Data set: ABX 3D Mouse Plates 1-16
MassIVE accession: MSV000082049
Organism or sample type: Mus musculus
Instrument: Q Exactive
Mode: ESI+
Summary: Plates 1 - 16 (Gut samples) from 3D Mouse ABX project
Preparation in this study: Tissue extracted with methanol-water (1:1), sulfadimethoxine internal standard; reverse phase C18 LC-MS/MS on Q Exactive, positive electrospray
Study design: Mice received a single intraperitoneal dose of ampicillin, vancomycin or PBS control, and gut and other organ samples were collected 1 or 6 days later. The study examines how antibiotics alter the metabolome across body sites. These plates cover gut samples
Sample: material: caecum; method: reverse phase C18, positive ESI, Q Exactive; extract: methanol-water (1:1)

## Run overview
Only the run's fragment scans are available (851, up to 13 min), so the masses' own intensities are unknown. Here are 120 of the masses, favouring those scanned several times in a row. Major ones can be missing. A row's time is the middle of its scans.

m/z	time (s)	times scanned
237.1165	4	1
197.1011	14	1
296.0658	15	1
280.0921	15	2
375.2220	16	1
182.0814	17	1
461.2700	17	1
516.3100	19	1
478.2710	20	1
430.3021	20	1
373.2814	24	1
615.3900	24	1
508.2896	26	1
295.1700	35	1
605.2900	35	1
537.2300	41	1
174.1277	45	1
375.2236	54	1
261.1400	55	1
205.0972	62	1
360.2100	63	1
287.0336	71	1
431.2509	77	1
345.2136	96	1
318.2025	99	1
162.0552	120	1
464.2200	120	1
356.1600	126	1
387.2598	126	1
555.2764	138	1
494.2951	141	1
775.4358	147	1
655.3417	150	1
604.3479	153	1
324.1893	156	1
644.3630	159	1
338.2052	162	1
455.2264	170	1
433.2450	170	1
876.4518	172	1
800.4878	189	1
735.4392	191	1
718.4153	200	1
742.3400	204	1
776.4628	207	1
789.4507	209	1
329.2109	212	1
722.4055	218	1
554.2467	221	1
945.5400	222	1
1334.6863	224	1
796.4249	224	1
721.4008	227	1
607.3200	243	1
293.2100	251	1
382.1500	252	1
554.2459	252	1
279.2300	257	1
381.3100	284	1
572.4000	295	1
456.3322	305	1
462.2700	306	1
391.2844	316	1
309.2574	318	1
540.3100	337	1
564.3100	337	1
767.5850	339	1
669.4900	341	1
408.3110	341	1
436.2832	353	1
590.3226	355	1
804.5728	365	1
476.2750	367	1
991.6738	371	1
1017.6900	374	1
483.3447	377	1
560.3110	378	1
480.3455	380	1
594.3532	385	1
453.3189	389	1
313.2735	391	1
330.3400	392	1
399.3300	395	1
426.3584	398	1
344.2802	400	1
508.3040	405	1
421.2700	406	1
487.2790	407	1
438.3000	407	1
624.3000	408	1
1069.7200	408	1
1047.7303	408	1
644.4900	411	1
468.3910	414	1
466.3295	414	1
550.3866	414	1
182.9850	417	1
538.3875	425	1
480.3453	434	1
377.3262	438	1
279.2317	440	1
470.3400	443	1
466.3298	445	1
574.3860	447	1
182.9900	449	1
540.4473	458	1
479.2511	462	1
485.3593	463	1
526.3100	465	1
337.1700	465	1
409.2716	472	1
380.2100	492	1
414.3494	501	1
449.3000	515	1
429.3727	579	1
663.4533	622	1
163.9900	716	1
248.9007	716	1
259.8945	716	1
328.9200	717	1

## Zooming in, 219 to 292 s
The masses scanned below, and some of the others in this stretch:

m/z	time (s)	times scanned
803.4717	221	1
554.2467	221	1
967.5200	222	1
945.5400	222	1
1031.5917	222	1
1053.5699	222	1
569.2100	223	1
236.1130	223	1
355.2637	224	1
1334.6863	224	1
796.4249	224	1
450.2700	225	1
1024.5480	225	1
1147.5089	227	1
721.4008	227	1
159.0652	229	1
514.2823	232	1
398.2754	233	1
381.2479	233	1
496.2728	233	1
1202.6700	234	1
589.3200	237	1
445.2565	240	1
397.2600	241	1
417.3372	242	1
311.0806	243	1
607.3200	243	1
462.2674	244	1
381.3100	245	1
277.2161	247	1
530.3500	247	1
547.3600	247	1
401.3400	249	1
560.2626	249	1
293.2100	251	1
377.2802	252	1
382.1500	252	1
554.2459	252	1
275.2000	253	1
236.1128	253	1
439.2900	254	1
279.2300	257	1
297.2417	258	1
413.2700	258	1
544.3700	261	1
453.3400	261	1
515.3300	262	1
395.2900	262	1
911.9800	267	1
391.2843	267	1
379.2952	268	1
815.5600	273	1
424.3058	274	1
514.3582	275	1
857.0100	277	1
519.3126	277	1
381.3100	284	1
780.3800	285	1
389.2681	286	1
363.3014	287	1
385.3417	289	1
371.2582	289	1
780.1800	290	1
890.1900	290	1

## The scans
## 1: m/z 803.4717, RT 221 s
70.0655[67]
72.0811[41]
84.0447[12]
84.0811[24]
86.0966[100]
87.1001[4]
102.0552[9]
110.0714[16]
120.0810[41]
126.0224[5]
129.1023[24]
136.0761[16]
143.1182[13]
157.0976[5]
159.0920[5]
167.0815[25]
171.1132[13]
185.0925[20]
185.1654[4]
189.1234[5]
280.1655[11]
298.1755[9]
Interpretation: By mass alone: 171.1132 C8H15N2O2+, 159.0920 C10H11N2+, 143.1182 C7H15N2O+, 136.0761 C8H10NO+, 129.1023 C6H13N2O+, 120.0810 C8H10N+, 110.0714 C5H8N3+, 102.0552 C4H8NO2+, 86.0966 C5H12N+, 84.0811 C5H10N+, 84.0447 C4H6NO+, 72.0811 C4H10N+, 70.0655 C4H8N+. Formula: undetermined. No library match.

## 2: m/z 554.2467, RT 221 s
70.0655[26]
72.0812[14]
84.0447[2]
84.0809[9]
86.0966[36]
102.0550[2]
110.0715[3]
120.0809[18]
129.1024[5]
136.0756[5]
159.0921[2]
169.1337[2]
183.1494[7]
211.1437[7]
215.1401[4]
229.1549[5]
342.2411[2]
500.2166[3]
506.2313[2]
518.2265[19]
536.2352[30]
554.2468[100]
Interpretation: Mass differences fit H2O to 536.2352, 2 H2O to 518.2265. By mass alone: 169.1337 C9H17N2O+, 159.0921 C10H11N2+, 129.1024 C6H13N2O+, 120.0809 C8H10N+, 110.0715 C5H8N3+, 102.0550 C4H8NO2+, 86.0966 C5H12N+, 84.0809 C5H10N+, 84.0447 C4H6NO+, 72.0812 C4H10N+, 70.0655 C4H8N+. Tentative formulas, best first: C27H37N3NaO8+, score 0.49. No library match.

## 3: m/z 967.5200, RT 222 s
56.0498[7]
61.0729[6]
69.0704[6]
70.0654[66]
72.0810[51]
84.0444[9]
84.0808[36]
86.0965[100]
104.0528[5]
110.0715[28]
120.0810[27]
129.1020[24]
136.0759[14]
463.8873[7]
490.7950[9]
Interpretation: Tentative composition C45H72N10NaO12+. This ion alone may not settle the call. Estimated probability 0.73.
Annotated peaks:
56.0498 = C3H6N+
69.0704 = C5H9+
70.0654 = C4H8N+
72.0810 = C4H10N+
84.0444 = C4H6NO+
84.0808 = C5H10N+
86.0965 = C5H12N+
110.0715 = C5H8N3+
120.0810 = C8H10N+
129.1020 = C6H13N2O+
136.0759 = C8H10NO+

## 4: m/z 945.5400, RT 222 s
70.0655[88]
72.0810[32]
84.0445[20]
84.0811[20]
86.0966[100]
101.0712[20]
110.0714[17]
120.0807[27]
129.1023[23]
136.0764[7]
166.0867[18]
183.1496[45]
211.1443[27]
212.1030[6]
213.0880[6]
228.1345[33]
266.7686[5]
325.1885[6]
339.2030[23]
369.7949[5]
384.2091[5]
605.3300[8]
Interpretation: Likely formula C45H72N10O12 ([M+H]+, ion C45H73N10O12+). This scan alone may not settle the call. Estimated probability 0.79.
Annotated peaks:
70.0655 = C4H8N+
72.0810 = C4H10N+
84.0445 = C4H6NO+
84.0811 = C5H10N+
86.0966 = C5H12N+
101.0712 = C4H9N2O+
110.0714 = C5H8N3+
120.0807 = C8H10N+
129.1023 = C6H13N2O+
136.0764 = C8H10NO+
166.0867 = C9H12NO2+
183.1496 = C10H19N2O+
211.1443 = C11H19N2O2+
212.1030 = C9H14N3O3+
228.1345 = C10H18N3O3+

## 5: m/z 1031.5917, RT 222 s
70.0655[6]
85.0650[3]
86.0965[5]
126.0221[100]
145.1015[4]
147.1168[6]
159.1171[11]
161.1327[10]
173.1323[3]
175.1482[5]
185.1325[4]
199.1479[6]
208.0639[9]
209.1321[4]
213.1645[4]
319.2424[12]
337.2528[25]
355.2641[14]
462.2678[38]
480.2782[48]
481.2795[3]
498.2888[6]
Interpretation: Ion formula C52H91N2O14S2+; adduct and structure open. Estimated probability 1.00. Class: Steroids and steroid derivatives.
Annotated peaks:
70.0655 = C4H8N+
86.0965 = C5H12N+
126.0221 = C2H8NO3S+
147.1168 = C11H15+
159.1171 = C12H15+
161.1327 = C12H17+
175.1482 = C13H19+
185.1325 = C14H17+
199.1479 = C15H19+
208.0639 = C7H14NO4S+
213.1645 = C16H21+
355.2641 = C24H35O2+
462.2678 = C26H40NO4S+

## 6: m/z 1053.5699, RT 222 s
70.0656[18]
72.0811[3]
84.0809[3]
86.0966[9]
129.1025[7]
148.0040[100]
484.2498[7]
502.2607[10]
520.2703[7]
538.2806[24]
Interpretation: Ion formula C52H90N2NaO14S2+; adduct and structure open. Estimated probability 1.00.
Structure candidates for C26H45NO7S [2M+Na]+, most likely first:
taurohyocholic acid, CC(CCC(=O)NCCS(=O)(=O)O)C1CCC2C3C(O)C(O)C4CC(O)CCC4(C)C3CCC12C: 0.13
Taurocholic acid, CC(CCC(=O)NCCS(=O)(=O)O)C1CCC2C3C(O)CC4CC(O)CCC4(C)C3CC(O)C12C: 0.07
something else: 0.80
Annotated peaks:
70.0656 = C4H8N+
86.0966 = C5H12N+
129.1025 = C6H13N2O+

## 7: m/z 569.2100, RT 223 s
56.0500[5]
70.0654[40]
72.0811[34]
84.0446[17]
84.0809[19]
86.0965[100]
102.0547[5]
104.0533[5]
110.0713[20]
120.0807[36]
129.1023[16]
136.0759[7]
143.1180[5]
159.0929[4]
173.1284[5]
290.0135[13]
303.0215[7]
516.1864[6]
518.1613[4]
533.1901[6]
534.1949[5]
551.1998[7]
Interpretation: By mass alone: 143.1180 C7H15N2O+, 136.0759 C8H10NO+, 129.1023 C6H13N2O+, 120.0807 C8H10N+, 110.0713 C5H8N3+, 86.0965 C5H12N+, 84.0809 C5H10N+, 84.0446 C4H6NO+, 72.0811 C4H10N+, 70.0654 C4H8N+. Tentative formulas, best first: C24H33N4O12+, score 0.20; C25H29N8O8+, score 0.19. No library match.

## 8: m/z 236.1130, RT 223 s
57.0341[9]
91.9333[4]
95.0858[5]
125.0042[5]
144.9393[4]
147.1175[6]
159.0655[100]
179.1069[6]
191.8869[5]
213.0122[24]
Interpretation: Tentatively triacetin, CC(=O)OCC(COC(C)=O)OC(C)=O (C9H14O6, [M+NH4]+). Estimated probability 0.55.
Structure candidates for C9H14O6 [M+NH4]+, most likely first:
triacetin, CC(=O)OCC(COC(C)=O)OC(C)=O: 0.55
something else: 0.45
Annotated peaks:
57.0341 = C3H5O+
95.0858 = C7H11+
159.0655 = C7H11O4+ loss of C2H7NO2

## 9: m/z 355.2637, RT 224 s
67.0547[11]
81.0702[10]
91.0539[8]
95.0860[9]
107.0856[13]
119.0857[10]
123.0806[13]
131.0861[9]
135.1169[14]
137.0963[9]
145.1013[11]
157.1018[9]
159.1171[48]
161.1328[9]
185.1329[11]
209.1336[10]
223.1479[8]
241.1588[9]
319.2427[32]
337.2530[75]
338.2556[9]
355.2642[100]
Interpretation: Ion formula C24H35O2+; adduct and structure open. Estimated probability 1.00.
Structure candidates for C24H38O4 [M+H-2H2O]+, most likely first:
3a,7k-chenodeoxy-cholic-acid, CC(CCC(=O)O)C1CCC2C3C(=O)CC4CC(O)CCC4(C)C3CCC12C: 0.08
CC(CCC(=O)O)C1CCC2C3CC(=O)C4CC(O)CCC4(C)C3CCC12C: 0.05
something else: 0.87
Annotated peaks:
67.0547 = C5H7+
81.0702 = C6H9+
91.0539 = C7H7+
95.0860 = C7H11+
107.0856 = C8H11+
119.0857 = C9H11+
123.0806 = C8H11O+
131.0861 = C10H11+
135.1169 = C10H15+
137.0963 = C9H13O+
145.1013 = C11H13+
157.1018 = C12H13+
159.1171 = C12H15+
161.1328 = C12H17+
185.1329 = C14H17+
209.1336 = C16H17+
223.1479 = C17H19+
241.1588 = C17H21O+
319.2427 = C24H31+ loss of 2 H2O
337.2530 = C24H33O+ loss of H2O
355.2642 = precursor

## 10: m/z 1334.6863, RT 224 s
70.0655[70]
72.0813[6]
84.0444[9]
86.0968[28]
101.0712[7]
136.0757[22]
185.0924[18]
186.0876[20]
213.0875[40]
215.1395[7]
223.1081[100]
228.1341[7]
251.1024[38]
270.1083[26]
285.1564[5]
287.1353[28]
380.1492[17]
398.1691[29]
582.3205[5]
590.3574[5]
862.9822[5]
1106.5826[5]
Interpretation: By mass alone: 101.0712 C4H9N2O+, 86.0968 C5H12N+, 84.0444 C4H6NO+, 72.0813 C4H10N+, 70.0655 C4H8N+. Formula: undetermined. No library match.

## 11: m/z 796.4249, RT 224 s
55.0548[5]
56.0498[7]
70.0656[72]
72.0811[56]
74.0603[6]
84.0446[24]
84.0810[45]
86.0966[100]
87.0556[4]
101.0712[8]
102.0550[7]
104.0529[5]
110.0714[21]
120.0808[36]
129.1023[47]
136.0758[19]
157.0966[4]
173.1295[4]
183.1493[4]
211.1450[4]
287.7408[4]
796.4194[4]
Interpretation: Tentative composition C38H59N7NaO10+. This ion alone may not settle the call. Estimated probability 0.63.
Annotated peaks:
55.0548 = C4H7+
56.0498 = C3H6N+
70.0656 = C4H8N+
72.0811 = C4H10N+
74.0603 = C3H8NO+
84.0446 = C4H6NO+
84.0810 = C5H10N+
86.0966 = C5H12N+
87.0556 = C3H7N2O+
101.0712 = C4H9N2O+
102.0550 = C4H8NO2+
110.0714 = C5H8N3+
120.0808 = C8H10N+
129.1023 = C6H13N2O+
136.0758 = C8H10NO+
157.0966 = C7H13N2O2+
211.1450 = C11H19N2O2+
796.4194 = precursor

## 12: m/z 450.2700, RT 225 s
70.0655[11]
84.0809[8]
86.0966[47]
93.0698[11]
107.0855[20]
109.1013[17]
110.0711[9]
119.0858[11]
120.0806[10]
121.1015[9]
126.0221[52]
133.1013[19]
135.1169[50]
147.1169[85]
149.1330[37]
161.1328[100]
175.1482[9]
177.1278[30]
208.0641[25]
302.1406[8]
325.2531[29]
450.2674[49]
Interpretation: Tentatively CC(CC(=O)NCCS(=O)(=O)O)C1CCC2C3C(O)CC4CC(O)CCC4(C)C3CCC12C or a related isomer (C25H43NO6S, [M+H-2H2O]+). Estimated probability 0.67.
Annotated peaks:
70.0655 = C4H8N+
84.0809 = C5H10N+
86.0966 = C5H12N+
93.0698 = C7H9+
107.0855 = C8H11+
109.1013 = C8H13+
119.0858 = C9H11+
120.0806 = C8H10N+
121.1015 = C9H13+
126.0221 = C2H8NO3S+
133.1013 = C10H13+
135.1169 = C10H15+
147.1169 = C11H15+
149.1330 = C11H17+
161.1328 = C12H17+
175.1482 = C13H19+
177.1278 = C12H17O+
208.0641 = C7H14NO4S+
325.2531 = C23H33O+
450.2674 = precursor

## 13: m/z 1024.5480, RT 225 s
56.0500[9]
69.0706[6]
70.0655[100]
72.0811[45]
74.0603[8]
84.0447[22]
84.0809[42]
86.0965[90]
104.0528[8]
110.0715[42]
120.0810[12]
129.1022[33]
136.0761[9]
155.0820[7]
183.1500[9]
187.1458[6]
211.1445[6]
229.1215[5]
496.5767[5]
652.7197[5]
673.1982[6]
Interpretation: Tentative composition C47H75N11NaO13+. This ion alone may not settle the call. Estimated probability 0.54.
Annotated peaks:
56.0500 = C3H6N+
69.0706 = C5H9+
70.0655 = C4H8N+
72.0811 = C4H10N+
74.0603 = C3H8NO+
84.0447 = C4H6NO+
84.0809 = C5H10N+
86.0965 = C5H12N+
110.0715 = C5H8N3+
120.0810 = C8H10N+
129.1022 = C6H13N2O+
136.0761 = C8H10NO+
155.0820 = C7H11N2O2+
183.1500 = C10H19N2O+
211.1445 = C11H19N2O2+
673.1982 = C26H29N10O12+

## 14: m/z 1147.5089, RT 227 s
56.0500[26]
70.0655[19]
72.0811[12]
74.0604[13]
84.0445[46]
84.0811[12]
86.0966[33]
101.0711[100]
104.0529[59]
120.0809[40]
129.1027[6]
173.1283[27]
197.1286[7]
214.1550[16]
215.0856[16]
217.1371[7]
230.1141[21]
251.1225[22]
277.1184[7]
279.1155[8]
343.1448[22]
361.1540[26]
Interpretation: By mass alone: 129.1027 C6H13N2O+, 120.0809 C8H10N+, 101.0711 C4H9N2O+, 86.0966 C5H12N+, 84.0811 C5H10N+, 84.0445 C4H6NO+, 74.0604 C3H8NO+, 72.0811 C4H10N+, 70.0655 C4H8N+, 56.0500 C3H6N+. Formula: undetermined. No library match.

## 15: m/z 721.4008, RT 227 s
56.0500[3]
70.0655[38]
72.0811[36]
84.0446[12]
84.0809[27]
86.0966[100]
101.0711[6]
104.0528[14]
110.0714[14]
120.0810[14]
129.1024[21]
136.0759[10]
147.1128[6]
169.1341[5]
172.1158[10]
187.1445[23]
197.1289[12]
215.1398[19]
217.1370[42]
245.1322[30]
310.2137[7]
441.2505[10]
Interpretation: By mass alone: 169.1341 C9H17N2O+, 147.1128 C6H15N2O2+, 136.0759 C8H10NO+, 129.1024 C6H13N2O+, 120.0810 C8H10N+, 110.0714 C5H8N3+, 101.0711 C4H9N2O+, 86.0966 C5H12N+, 84.0809 C5H10N+, 84.0446 C4H6NO+, 72.0811 C4H10N+, 70.0655 C4H8N+. Formula: undetermined. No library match.

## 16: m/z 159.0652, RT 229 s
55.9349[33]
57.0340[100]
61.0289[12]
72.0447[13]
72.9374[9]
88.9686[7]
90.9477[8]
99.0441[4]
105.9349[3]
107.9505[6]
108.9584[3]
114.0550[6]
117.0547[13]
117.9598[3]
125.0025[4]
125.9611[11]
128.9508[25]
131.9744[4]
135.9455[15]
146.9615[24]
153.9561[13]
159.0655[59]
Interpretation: Tentative composition C7H11O4+.

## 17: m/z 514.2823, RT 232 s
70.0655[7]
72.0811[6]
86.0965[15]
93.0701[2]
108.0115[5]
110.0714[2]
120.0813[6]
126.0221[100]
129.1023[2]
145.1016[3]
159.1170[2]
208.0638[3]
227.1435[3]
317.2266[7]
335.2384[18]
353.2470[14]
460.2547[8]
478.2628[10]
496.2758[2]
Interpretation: Tentative composition C26H44NO7S+. Estimated probability 0.65.
Annotated peaks:
70.0655 = C4H8N+
72.0811 = C4H10N+
86.0965 = C5H12N+
108.0115 = C2H6NO2S+
120.0813 = C8H10N+
126.0221 = C2H8NO3S+
317.2266 = C24H29+
335.2384 = C24H31O+
353.2470 = C24H33O2+
478.2628 = C26H40NO5S+ loss of 2 H2O

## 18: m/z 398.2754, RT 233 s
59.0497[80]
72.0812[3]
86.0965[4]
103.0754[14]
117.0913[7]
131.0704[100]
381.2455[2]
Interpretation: Likely formula C18H36O8 ([M+NH4]+, ion C18H40NO8+). Estimated probability 0.99.
Structure candidates for C18H36O8 [M+NH4]+, most likely first:
CC(O)COC(C)COC(C)COC(C)COC(C)COC(C)C(=O)O (in silico): 0.20
CC(O)COC(C)COC(C)COC(C)C(=O)OC(C)COC(C)CO: 0.03
something else: 0.77
Annotated peaks:
59.0497 = C3H7O+
103.0754 = C5H11O2+
117.0913 = C6H13O2+
131.0704 = C6H11O3+

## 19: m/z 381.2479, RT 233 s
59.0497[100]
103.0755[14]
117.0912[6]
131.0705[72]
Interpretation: Appears at about the same time as scan 18, and together they fit one molecule, C18H36O8, as [M+NH4]+ there and [M+H]+ here. That would make the ion C18H37O8+.
Structure candidates for C18H36O8 [M+H]+, most likely first:
CC(O)COC(C)COC(C)COC(C)COC(C)COC(C)C(=O)O (in silico): 0.18
CC(O)COC(C)COC(C)COC(C)C(=O)OC(C)COC(C)CO: 0.05
CC(O)COC(C)COC(C)COC(C)COC(C)COCCC(=O)O: 0.03
something else: 0.74
Annotated peaks:
59.0497 = C3H7O+
103.0755 = C5H11O2+
117.0912 = C6H13O2+
131.0705 = C6H11O3+

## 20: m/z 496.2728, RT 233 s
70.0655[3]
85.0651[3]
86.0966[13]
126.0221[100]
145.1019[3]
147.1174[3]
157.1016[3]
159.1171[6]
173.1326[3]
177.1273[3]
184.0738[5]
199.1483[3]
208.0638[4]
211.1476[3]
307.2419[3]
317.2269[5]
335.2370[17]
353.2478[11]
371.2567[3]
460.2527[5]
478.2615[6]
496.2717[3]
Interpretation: Likely formula C26H41NO6S ([M+H]+, ion C26H42NO6S+). Estimated probability 0.84.
Annotated peaks:
86.0966 = C5H12N+
126.0221 = C2H8NO3S+
159.1171 = C12H15+
317.2269 = C24H29+
335.2370 = C24H31O+
353.2478 = C24H33O2+
460.2527 = C26H38NO4S+ loss of 2 H2O
478.2615 = C26H40NO5S+ loss of H2O
496.2717 = precursor

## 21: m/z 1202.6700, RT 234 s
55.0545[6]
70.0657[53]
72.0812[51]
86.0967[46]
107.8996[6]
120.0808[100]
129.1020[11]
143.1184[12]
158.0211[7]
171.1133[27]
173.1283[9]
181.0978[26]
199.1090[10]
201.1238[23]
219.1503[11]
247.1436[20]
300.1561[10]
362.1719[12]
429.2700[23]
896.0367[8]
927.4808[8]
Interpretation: By mass alone: 171.1133 C8H15N2O2+, 143.1184 C7H15N2O+, 120.0808 C8H10N+, 86.0967 C5H12N+, 72.0812 C4H10N+, 70.0657 C4H8N+, 55.0545 C4H7+. Formula: undetermined. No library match.

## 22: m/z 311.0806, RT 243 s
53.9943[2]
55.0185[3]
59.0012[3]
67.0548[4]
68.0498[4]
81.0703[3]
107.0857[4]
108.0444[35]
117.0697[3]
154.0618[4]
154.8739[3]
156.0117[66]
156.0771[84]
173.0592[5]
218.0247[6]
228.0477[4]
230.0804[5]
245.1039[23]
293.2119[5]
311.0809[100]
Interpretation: Neutral formula C12H14N4O4S ([M+H]+); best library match Sulfadimethoxine, SMILES COc1cc(NS(=O)(=O)c2ccc(N)cc2)nc(OC)n1.
Annotated peaks:
108.0444 = C6H6NO+
156.0117 = C6H6NO2S+ from *S(=O)(=O)c1ccc(N)cc1
156.0771 = C6H10N3O2+ from *Nc1cc(OC)nc(OC)n1
245.1039 = C12H13N4O2+ loss of H2O2S
311.0809 = precursor

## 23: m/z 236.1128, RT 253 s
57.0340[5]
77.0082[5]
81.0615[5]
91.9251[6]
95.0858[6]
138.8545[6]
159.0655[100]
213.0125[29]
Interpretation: Tentatively triacetin, CC(=O)OCC(COC(C)=O)OC(C)=O (C9H14O6, [M+NH4]+). Estimated probability 0.55.
Structure candidates for C9H14O6 [M+NH4]+, most likely first:
triacetin, CC(=O)OCC(COC(C)=O)OC(C)=O: 0.55
something else: 0.45
Annotated peaks:
57.0340 = C3H5O+
95.0858 = C7H11+
159.0655 = C7H11O4+ loss of C2H7NO2

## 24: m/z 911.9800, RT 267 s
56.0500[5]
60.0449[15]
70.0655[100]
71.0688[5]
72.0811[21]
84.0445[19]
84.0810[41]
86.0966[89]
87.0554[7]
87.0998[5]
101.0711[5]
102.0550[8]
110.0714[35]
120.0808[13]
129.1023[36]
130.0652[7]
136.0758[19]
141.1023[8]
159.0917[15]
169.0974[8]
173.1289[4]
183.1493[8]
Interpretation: By mass alone: 169.0974 C8H13N2O2+, 159.0917 C10H11N2+, 141.1023 C7H13N2O+, 136.0758 C8H10NO+, 130.0652 C9H8N+, 129.1023 C6H13N2O+, 120.0808 C8H10N+, 110.0714 C5H8N3+, 102.0550 C4H8NO2+, 87.0554 C3H7N2O+, 86.0966 C5H12N+, 84.0810 C5H10N+, 84.0445 C4H6NO+, 72.0811 C4H10N+, 70.0655 C4H8N+, 60.0449 C2H6NO+. Formula: undetermined. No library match.

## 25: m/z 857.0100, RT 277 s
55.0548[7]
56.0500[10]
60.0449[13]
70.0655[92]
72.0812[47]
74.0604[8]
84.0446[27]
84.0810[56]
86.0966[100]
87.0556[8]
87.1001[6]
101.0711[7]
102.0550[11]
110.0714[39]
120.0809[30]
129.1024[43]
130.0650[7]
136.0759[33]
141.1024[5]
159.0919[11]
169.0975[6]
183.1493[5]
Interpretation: By mass alone: 169.0975 C8H13N2O2+, 159.0919 C10H11N2+, 141.1024 C7H13N2O+, 136.0759 C8H10NO+, 130.0650 C9H8N+, 129.1024 C6H13N2O+, 120.0809 C8H10N+, 110.0714 C5H8N3+, 102.0550 C4H8NO2+, 101.0711 C4H9N2O+, 87.0556 C3H7N2O+, 86.0966 C5H12N+, 84.0810 C5H10N+, 84.0446 C4H6NO+, 74.0604 C3H8NO+, 72.0812 C4H10N+, 70.0655 C4H8N+, 60.0449 C2H6NO+, 56.0500 C3H6N+, 55.0548 C4H7+. Formula: undetermined. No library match.

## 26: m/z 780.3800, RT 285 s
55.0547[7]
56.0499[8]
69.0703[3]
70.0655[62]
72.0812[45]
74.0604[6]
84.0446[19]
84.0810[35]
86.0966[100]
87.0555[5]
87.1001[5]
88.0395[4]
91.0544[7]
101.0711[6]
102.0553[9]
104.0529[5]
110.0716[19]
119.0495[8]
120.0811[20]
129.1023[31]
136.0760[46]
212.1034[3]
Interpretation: By mass alone: 136.0760 C8H10NO+, 129.1023 C6H13N2O+, 120.0811 C8H10N+, 110.0716 C5H8N3+, 102.0553 C4H8NO2+, 101.0711 C4H9N2O+, 91.0544 C7H7+, 86.0966 C5H12N+, 84.0810 C5H10N+, 84.0446 C4H6NO+, 74.0604 C3H8NO+, 72.0812 C4H10N+, 70.0655 C4H8N+, 56.0499 C3H6N+, 55.0547 C4H7+. Formula: undetermined. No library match.

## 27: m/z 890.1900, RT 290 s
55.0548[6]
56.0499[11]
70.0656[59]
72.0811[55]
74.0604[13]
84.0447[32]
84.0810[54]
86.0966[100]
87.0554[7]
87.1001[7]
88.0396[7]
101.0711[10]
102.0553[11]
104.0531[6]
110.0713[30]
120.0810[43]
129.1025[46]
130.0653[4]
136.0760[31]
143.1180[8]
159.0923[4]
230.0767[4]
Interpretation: By mass alone: 143.1180 C7H15N2O+, 136.0760 C8H10NO+, 129.1025 C6H13N2O+, 120.0810 C8H10N+, 110.0713 C5H8N3+, 102.0553 C4H8NO2+, 101.0711 C4H9N2O+, 88.0396 C3H6NO2+, 87.0554 C3H7N2O+, 86.0966 C5H12N+, 84.0810 C5H10N+, 84.0447 C4H6NO+, 74.0604 C3H8NO+, 72.0811 C4H10N+, 70.0656 C4H8N+, 56.0499 C3H6N+, 55.0548 C4H7+. Formula: undetermined. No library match.

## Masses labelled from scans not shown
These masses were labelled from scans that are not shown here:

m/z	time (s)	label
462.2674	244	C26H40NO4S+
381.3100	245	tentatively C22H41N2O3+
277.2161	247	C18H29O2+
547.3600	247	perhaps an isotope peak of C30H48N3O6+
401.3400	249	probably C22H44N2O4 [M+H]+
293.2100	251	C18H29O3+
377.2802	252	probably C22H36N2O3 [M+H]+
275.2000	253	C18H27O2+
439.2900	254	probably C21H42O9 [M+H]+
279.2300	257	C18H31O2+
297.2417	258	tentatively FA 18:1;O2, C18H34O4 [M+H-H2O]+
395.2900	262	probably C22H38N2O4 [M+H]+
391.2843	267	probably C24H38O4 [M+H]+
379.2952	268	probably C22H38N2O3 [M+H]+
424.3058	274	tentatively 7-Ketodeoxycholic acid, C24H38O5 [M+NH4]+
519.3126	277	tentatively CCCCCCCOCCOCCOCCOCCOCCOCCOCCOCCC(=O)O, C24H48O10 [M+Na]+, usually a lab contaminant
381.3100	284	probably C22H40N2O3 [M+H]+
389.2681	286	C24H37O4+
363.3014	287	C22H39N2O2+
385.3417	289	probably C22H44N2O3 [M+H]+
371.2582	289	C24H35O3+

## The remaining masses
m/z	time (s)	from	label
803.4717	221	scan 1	unlabelled
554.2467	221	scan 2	unlabelled
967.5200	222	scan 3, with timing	probably [M+Na]+ of the molecule that gives 945.5400 (C45H72N10O12)
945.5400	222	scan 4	probably C45H72N10O12 [M+H]+
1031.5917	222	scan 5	C52H91N2O14S2+
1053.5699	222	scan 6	C52H90N2NaO14S2+
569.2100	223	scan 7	unlabelled
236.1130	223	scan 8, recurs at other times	tentatively triacetin, C9H14O6 [M+NH4]+ (perhaps background, or a peak's tail)
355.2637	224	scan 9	C24H35O2+
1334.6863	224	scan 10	unlabelled
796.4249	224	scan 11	tentatively C38H59N7NaO10+
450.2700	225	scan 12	tentatively CC(CC(=O)NCCS(=O)(=O)O)C1CCC2C3C(O)CC4CC(O)CCC4(C)C3CCC12C or an isomer, C25H43NO6S [M+H-2H2O]+
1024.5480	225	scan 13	tentatively C47H75N11NaO13+
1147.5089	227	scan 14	unlabelled
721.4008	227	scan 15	unlabelled
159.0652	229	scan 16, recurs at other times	tentatively C7H11O4+ (perhaps background, or a peak's tail)
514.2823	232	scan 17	tentatively C26H44NO7S+
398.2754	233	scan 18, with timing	probably [M+NH4]+ of the molecule that gives 381.2479 (C18H36O8)
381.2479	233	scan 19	probably C18H36O8 [M+H]+
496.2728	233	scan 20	probably C26H41NO6S [M+H]+
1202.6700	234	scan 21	unlabelled
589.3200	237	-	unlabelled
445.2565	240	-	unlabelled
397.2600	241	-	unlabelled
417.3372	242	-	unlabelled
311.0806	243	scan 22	putatively Sulfadimethoxine, C12H14N4O4S [M+H]+, often an added standard
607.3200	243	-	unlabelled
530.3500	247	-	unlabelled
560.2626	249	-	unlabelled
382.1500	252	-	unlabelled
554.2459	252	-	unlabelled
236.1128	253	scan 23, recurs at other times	tentatively triacetin, C9H14O6 [M+NH4]+ (perhaps background, or a peak's tail)
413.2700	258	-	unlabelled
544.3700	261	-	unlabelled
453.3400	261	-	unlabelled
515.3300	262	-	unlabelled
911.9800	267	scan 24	unlabelled
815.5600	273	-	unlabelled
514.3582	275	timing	probably [M+NH4]+ of the molecule that gives 519.3126 (tentatively CCCCCCCOCCOCCOCCOCCOCCOCCOCCOCCC(=O)O), usually a lab contaminant
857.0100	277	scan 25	unlabelled
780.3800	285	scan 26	unlabelled
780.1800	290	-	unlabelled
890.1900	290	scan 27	unlabelled

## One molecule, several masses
- At 222 s, 2 masses probably come from one molecule, C45H72N10O12: 945.5400 [M+H]+ and 967.5200 [M+Na]+.
- At 233 s, 2 masses probably come from one molecule, C18H36O8: 381.2479 [M+H]+ and 398.2754 [M+NH4]+.
- At 277 s, 2 masses probably come from one molecule, tentatively CCCCCCCOCCOCCOCCOCCOCCOCCOCCOCCC(=O)O (C24H48O10), usually a lab contaminant: 519.3126 [M+Na]+ and 514.3582 [M+NH4]+.